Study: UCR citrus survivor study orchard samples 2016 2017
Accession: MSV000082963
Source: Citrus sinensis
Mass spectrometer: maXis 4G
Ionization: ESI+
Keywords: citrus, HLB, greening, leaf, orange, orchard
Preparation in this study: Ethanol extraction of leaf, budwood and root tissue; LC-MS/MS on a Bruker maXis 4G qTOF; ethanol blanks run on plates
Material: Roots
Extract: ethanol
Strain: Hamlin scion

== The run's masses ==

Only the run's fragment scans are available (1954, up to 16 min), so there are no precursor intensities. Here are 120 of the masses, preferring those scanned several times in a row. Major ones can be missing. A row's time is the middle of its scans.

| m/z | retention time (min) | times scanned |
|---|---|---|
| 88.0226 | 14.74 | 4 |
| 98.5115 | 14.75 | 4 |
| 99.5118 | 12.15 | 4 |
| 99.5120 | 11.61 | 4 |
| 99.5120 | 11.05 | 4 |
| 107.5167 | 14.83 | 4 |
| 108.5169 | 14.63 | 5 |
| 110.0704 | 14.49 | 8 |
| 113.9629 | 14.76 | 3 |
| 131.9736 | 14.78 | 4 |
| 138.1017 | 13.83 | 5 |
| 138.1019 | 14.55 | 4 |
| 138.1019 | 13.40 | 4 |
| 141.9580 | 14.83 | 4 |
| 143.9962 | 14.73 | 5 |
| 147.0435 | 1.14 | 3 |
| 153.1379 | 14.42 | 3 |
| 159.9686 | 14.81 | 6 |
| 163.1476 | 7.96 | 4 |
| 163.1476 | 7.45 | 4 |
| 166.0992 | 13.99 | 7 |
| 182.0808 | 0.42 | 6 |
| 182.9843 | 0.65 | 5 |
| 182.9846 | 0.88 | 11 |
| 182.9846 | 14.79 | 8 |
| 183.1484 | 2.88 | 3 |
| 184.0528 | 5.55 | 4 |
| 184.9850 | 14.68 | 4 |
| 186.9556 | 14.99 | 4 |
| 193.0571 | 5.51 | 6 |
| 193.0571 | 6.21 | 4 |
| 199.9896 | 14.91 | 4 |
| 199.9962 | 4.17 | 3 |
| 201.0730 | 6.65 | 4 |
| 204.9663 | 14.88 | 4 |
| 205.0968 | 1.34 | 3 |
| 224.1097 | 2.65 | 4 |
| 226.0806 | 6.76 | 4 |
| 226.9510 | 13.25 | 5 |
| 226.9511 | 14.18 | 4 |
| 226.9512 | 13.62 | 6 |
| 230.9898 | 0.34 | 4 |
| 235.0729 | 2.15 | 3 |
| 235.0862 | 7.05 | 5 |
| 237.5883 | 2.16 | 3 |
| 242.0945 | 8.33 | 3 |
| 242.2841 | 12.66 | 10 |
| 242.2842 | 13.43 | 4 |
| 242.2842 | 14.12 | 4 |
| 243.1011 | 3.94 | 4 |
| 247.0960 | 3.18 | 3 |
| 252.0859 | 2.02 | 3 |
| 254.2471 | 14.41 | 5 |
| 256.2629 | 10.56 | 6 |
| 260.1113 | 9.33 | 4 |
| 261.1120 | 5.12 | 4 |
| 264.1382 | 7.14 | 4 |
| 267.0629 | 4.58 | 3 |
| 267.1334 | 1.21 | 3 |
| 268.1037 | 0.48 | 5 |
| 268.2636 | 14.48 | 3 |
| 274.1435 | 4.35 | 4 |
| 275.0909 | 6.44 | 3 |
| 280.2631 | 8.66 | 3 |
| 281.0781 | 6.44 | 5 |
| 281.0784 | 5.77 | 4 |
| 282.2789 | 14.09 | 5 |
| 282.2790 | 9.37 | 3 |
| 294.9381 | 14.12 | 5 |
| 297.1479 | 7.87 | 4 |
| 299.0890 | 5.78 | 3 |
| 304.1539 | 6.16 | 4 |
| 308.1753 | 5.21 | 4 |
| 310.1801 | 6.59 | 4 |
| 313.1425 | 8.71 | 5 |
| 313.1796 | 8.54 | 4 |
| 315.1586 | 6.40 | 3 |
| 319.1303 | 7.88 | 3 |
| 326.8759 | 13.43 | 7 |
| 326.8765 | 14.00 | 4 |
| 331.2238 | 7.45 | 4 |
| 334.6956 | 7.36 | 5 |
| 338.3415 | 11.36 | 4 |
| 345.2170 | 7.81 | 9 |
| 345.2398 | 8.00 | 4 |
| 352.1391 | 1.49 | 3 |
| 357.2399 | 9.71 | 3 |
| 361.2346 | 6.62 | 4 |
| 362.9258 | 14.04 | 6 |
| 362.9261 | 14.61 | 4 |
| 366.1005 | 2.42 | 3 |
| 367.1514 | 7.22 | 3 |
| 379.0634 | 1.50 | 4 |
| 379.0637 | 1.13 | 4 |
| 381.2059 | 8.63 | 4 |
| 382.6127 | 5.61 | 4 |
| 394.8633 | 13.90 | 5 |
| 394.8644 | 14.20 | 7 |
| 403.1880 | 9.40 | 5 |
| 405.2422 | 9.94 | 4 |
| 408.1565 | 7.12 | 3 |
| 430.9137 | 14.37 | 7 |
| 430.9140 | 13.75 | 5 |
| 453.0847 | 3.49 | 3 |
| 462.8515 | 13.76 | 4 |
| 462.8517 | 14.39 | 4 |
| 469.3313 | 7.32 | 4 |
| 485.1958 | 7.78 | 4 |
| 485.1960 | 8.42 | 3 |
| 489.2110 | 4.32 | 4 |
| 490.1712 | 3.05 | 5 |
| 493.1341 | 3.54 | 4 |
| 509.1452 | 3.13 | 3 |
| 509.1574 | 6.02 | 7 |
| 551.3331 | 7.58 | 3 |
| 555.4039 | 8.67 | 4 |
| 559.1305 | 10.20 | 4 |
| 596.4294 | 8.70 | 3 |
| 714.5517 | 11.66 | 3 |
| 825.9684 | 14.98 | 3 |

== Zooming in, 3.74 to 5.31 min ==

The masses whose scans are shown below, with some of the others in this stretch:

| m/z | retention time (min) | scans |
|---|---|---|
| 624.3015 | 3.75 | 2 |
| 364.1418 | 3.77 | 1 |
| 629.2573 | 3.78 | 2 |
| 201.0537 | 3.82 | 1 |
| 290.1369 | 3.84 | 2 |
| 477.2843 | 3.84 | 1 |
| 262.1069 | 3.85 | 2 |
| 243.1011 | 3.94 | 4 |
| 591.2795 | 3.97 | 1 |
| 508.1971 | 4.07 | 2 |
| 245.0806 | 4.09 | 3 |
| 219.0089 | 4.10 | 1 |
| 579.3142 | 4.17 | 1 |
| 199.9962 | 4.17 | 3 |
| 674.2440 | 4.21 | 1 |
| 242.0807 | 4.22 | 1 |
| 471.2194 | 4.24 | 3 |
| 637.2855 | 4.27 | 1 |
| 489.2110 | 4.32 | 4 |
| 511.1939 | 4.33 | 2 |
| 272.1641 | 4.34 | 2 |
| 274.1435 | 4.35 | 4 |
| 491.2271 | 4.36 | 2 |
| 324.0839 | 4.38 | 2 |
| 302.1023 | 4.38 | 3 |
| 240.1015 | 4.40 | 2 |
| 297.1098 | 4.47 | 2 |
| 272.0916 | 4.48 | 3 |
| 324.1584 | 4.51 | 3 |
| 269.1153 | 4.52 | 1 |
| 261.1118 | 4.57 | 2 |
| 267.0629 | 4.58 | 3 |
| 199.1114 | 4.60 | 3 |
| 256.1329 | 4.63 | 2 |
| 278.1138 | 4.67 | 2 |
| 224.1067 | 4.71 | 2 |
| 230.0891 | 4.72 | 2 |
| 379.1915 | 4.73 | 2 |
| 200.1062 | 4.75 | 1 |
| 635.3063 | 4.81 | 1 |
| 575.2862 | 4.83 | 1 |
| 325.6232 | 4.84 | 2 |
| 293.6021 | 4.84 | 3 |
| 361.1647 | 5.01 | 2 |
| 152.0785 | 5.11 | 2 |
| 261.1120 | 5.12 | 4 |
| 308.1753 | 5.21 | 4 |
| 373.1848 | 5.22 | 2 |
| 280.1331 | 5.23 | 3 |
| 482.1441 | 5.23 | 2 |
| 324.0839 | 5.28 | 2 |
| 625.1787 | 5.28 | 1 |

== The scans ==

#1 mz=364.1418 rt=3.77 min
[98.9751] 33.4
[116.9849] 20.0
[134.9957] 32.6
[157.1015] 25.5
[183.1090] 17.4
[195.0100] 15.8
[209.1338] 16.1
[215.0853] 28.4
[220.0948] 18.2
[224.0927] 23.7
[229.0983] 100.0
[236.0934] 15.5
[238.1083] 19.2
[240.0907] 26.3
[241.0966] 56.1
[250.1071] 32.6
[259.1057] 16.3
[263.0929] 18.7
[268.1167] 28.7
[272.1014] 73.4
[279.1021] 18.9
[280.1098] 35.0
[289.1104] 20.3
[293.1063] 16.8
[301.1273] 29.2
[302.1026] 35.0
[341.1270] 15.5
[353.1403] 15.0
Neutral losses: C2H5NO2 to 289.1104. By mass alone: 157.1015 C12H13+.

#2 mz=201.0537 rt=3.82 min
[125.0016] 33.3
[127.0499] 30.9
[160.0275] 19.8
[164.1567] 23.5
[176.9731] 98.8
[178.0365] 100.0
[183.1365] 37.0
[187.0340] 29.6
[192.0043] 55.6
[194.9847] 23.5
Best ion formula, uncertain: C12H9O3+. May be an in-source fragment.

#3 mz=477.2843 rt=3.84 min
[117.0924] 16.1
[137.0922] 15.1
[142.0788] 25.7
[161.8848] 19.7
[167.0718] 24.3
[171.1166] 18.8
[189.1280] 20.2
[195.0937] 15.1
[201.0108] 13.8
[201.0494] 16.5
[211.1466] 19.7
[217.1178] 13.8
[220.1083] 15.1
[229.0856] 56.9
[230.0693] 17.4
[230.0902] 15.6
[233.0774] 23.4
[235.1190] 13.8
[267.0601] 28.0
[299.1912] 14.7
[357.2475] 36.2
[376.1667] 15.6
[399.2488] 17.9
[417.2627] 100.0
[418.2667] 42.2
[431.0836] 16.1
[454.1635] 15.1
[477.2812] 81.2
Neutral losses: C2H4O2 to 417.2627. Best ion formula, uncertain: C27H41O7+. This scan alone may not settle the call. Some main peaks are unassigned, so the spectrum may be mixed.

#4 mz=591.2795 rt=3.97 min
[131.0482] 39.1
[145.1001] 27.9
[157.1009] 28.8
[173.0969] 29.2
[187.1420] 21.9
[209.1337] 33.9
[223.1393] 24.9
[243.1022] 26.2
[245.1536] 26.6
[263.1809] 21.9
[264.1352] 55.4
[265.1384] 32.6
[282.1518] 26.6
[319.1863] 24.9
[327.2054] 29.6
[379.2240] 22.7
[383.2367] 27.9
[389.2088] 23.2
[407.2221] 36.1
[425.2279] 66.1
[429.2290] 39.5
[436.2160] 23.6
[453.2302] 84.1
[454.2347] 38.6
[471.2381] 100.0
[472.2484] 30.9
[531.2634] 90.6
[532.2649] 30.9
Neutral losses: C6H10O5 to 429.2290. Best ion formula, uncertain: C31H43O11+. Estimated probability 0.59.

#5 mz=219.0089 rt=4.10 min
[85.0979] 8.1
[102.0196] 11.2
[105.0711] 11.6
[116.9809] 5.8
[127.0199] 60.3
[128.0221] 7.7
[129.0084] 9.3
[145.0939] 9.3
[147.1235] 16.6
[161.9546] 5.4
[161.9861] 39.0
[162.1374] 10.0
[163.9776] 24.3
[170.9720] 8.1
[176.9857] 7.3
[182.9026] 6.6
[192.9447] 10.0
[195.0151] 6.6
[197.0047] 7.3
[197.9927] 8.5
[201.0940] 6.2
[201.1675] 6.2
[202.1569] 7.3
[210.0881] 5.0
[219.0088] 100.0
Best ion formula, uncertain: C8H9Cl2N2O+.

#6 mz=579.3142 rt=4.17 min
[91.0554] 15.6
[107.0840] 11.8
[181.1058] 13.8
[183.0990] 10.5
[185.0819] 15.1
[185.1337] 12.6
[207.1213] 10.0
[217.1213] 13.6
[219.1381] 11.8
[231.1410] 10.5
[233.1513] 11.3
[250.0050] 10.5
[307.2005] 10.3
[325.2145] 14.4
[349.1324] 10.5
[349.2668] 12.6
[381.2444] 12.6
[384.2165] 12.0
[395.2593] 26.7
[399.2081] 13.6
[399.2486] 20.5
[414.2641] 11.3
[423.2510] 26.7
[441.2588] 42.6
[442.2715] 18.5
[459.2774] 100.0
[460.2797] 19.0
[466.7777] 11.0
Neutral losses: C6H12O6 to 399.2486.

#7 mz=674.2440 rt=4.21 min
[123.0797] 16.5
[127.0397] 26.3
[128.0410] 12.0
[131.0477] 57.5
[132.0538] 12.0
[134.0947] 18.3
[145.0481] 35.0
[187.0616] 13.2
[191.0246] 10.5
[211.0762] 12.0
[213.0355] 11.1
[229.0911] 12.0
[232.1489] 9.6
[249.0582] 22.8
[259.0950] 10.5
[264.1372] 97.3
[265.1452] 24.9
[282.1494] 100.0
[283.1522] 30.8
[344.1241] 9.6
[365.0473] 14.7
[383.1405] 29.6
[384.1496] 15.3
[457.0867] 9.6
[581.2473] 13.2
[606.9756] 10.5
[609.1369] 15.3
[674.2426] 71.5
Tentative formulas, best first: C33H40NO14+ 0.23.

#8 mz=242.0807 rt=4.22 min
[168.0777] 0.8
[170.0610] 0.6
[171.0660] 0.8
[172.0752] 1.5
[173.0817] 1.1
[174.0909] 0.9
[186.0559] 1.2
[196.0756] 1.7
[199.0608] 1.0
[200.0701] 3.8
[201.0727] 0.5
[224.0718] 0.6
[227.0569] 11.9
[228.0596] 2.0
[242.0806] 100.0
Likely formula C14H11NO3 ([M+H]+, ion C14H12NO3+). Estimated probability 0.99. Likely class: Quinolines and derivatives.
Structure candidates for C14H11NO3 [M+H]+, most likely first: 0.49 1,3-dihydroxy-N-methylacridone, Cn1c2ccccc2c(=O)c2c(O)cc(O)cc21; 0.06 3,8-dihydroxy-5-methylphenanthridin-6-one, Cn1c(=O)c2cc(O)ccc2c2ccc(O)cc21; 0.05 1,3-dihydroxy-8-methyl-10H-acridin-9-one, Cc1cccc2[nH]c3cc(O)cc(O)c3c(=O)c12; 0.40 something else

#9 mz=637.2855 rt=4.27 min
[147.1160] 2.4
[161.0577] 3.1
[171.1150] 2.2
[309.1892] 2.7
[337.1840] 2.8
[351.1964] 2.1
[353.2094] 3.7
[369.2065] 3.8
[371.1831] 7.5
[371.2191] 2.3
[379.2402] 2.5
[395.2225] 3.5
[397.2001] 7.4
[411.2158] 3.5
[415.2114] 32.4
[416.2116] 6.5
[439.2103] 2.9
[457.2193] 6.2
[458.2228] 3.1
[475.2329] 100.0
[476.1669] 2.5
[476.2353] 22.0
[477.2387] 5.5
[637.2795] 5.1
Likely formula C32H44O13 ([M+H]+, ion C32H45O13+). Estimated probability 0.92.

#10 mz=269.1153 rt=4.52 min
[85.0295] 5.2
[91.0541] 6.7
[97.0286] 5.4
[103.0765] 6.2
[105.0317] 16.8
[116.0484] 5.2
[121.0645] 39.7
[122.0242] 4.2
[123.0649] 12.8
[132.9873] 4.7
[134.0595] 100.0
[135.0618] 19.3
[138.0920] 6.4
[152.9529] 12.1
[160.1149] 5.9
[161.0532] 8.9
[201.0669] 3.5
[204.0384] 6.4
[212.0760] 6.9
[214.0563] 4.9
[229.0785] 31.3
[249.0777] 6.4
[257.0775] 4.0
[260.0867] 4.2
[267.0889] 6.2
By mass alone: 138.0920 C8H12NO+, 103.0765 C5H11O2+, 91.0541 C7H7+, 85.0295 C4H5O2+.

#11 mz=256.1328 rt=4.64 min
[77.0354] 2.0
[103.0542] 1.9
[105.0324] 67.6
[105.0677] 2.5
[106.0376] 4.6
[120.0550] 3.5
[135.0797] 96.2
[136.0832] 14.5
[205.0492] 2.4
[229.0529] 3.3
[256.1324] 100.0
Ion formula C16H18NO2+; adduct and structure open. Estimated probability 1.00. Likely class: Benzene and substituted derivatives.

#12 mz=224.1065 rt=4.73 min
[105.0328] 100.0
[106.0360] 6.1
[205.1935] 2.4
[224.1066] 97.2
Ion formula C15H14NO+; adduct and structure open. Estimated probability 1.00.

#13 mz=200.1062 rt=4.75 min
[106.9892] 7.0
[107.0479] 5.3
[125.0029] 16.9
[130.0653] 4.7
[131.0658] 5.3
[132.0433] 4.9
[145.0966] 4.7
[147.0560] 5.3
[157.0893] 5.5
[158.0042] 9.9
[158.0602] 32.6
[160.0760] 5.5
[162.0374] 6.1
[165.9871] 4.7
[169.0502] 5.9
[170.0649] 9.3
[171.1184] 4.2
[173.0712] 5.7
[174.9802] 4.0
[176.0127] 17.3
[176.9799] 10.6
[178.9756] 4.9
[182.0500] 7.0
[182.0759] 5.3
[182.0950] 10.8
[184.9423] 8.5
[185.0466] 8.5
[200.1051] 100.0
Neutral losses: H2O to 182.0950, C3H6 to 158.0602, C5H8 to 132.0433. Likely formula C13H13NO ([M+H]+, ion C13H14NO+).

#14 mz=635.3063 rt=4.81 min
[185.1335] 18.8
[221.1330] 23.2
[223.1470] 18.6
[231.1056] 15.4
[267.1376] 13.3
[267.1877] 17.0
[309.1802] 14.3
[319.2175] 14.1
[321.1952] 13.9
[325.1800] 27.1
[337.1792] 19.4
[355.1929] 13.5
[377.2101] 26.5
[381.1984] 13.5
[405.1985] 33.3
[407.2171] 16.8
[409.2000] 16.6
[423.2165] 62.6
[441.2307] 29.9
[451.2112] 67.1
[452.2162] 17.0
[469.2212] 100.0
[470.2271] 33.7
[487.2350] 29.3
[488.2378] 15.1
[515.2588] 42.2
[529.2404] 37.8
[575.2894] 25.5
Best ion formula, uncertain: C33H47O12+. Estimated probability 0.52.

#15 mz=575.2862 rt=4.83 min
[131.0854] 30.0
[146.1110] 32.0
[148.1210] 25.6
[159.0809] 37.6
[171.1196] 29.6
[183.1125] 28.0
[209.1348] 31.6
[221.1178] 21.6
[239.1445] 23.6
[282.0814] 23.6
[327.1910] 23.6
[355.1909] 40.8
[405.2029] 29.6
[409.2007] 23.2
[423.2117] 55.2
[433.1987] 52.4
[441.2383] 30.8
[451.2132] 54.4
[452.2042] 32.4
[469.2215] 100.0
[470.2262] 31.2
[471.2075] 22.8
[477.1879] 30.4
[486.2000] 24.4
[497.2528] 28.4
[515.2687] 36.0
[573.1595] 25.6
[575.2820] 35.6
By mass alone: 131.0854 C10H11+.

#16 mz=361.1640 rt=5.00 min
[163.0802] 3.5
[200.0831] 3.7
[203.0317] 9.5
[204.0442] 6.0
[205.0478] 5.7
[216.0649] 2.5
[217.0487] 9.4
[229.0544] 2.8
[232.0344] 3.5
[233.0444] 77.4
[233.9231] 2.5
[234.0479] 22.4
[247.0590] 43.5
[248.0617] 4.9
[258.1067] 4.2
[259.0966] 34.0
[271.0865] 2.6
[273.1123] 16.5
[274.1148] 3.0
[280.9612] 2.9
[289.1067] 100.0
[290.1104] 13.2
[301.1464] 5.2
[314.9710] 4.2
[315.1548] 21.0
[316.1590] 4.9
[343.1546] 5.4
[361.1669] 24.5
Likely formula C20H24O6 ([M+H]+, ion C20H25O6+). Estimated probability 0.95.

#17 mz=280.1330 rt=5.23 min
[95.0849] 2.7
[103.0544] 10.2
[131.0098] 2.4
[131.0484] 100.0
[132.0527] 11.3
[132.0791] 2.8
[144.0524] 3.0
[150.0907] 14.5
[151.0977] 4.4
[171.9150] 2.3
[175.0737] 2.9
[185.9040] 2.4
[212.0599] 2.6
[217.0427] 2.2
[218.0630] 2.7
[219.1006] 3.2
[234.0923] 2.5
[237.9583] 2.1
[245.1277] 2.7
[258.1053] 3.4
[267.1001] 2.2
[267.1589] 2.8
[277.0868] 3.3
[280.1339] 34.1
Likely formula C18H17NO2 ([M+H]+, ion C18H18NO2+). Estimated probability 0.96. Likely class: Cinnamic acids and derivatives.
Structure candidates, most likely first: 0.13 Aegeline, COc1ccc(C(O)CNC(=O)C=Cc2ccccc2)cc1 as [M+H-H2O]+; 0.04 COc1ccccc1C(O)CNC(=O)C=Cc1ccccc1 as [M+H-H2O]+; 0.03 N-4-Methoxystyrylcinnamide, COc1ccc(C=CNC(=O)C=Cc2ccccc2)cc1 as [M+H]+; 0.80 something else

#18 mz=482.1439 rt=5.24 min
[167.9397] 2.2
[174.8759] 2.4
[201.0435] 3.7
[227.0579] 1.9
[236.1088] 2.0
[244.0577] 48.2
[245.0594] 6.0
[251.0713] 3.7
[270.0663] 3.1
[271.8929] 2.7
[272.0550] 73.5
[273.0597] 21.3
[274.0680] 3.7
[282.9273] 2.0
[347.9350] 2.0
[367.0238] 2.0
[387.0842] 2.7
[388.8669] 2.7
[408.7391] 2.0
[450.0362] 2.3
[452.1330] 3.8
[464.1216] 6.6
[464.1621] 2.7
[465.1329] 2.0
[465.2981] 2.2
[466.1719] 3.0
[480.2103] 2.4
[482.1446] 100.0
Likely formula C25H23NO9 ([M+H]+, ion C25H24NO9+). Estimated probability 0.92.

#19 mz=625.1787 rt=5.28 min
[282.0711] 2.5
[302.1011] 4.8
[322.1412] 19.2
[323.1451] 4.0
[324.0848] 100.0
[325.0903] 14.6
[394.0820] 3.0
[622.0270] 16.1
Ion formula C32H30N2NaO10+; adduct and structure open. Estimated probability 0.98.

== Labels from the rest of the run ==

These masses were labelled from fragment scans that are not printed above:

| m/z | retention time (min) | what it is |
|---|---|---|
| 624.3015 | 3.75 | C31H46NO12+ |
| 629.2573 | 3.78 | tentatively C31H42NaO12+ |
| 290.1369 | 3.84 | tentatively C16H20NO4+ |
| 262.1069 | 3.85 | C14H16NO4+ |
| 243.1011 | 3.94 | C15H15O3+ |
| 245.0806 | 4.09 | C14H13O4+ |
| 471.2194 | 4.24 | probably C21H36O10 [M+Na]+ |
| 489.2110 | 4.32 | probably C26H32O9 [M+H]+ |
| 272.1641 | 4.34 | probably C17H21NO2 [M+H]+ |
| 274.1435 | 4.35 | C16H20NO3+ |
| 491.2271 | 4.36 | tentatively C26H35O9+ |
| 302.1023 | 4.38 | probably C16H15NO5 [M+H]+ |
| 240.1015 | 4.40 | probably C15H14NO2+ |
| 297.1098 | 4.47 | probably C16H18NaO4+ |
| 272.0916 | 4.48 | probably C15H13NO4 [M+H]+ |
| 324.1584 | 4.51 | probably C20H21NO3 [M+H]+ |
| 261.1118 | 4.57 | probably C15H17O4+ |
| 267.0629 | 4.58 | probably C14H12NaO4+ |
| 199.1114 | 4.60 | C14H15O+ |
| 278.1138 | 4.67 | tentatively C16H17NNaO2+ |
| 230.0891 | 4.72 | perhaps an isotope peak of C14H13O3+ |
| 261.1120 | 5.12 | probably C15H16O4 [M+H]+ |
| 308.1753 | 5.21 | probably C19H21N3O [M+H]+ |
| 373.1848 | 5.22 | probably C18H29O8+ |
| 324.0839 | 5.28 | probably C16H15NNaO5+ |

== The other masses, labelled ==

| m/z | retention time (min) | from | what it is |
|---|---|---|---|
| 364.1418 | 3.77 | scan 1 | unknown |
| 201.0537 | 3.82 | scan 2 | tentatively C12H9O3+ |
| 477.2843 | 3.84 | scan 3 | tentatively C27H41O7+ (the spectrum may be mixed) |
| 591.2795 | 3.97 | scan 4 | tentatively C31H43O11+ |
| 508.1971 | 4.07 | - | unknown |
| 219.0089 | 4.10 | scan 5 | tentatively C8H9Cl2N2O+ |
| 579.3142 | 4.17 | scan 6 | unknown |
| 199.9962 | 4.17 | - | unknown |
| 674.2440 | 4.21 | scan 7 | unknown |
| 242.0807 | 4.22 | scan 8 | probably C14H11NO3 [M+H]+ |
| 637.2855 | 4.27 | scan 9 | probably C32H44O13 [M+H]+ |
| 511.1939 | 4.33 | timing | probably [M+Na]+ of the molecule that gives 489.2110 (C26H32O9) |
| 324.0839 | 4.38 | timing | probably [M+Na]+ of the molecule that gives 302.1023 (C16H15NO5) |
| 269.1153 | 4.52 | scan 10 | unknown |
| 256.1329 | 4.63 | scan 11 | C16H18NO2+ |
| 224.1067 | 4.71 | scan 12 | C15H14NO+ |
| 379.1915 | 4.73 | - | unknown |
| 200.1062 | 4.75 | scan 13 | probably C13H13NO [M+H]+ |
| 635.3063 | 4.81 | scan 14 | tentatively C33H47O12+ |
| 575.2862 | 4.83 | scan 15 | unknown |
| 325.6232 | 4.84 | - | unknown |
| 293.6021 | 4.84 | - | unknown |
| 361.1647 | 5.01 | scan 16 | probably C20H24O6 [M+H]+ |
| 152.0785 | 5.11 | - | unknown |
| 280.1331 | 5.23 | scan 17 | probably C18H17NO2 [M+H]+ |
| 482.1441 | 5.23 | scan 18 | probably C25H23NO9 [M+H]+ |
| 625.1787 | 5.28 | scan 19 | C32H30N2NaO10+ |

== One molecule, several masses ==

- At 4.32 min, 2 masses probably come from one molecule, C26H32O9: 489.2110 [M+H]+ and 511.1939 [M+Na]+.
- At 4.38 min, 2 masses probably come from one molecule, C16H15NO5: 302.1023 [M+H]+ and 324.0839 [M+Na]+.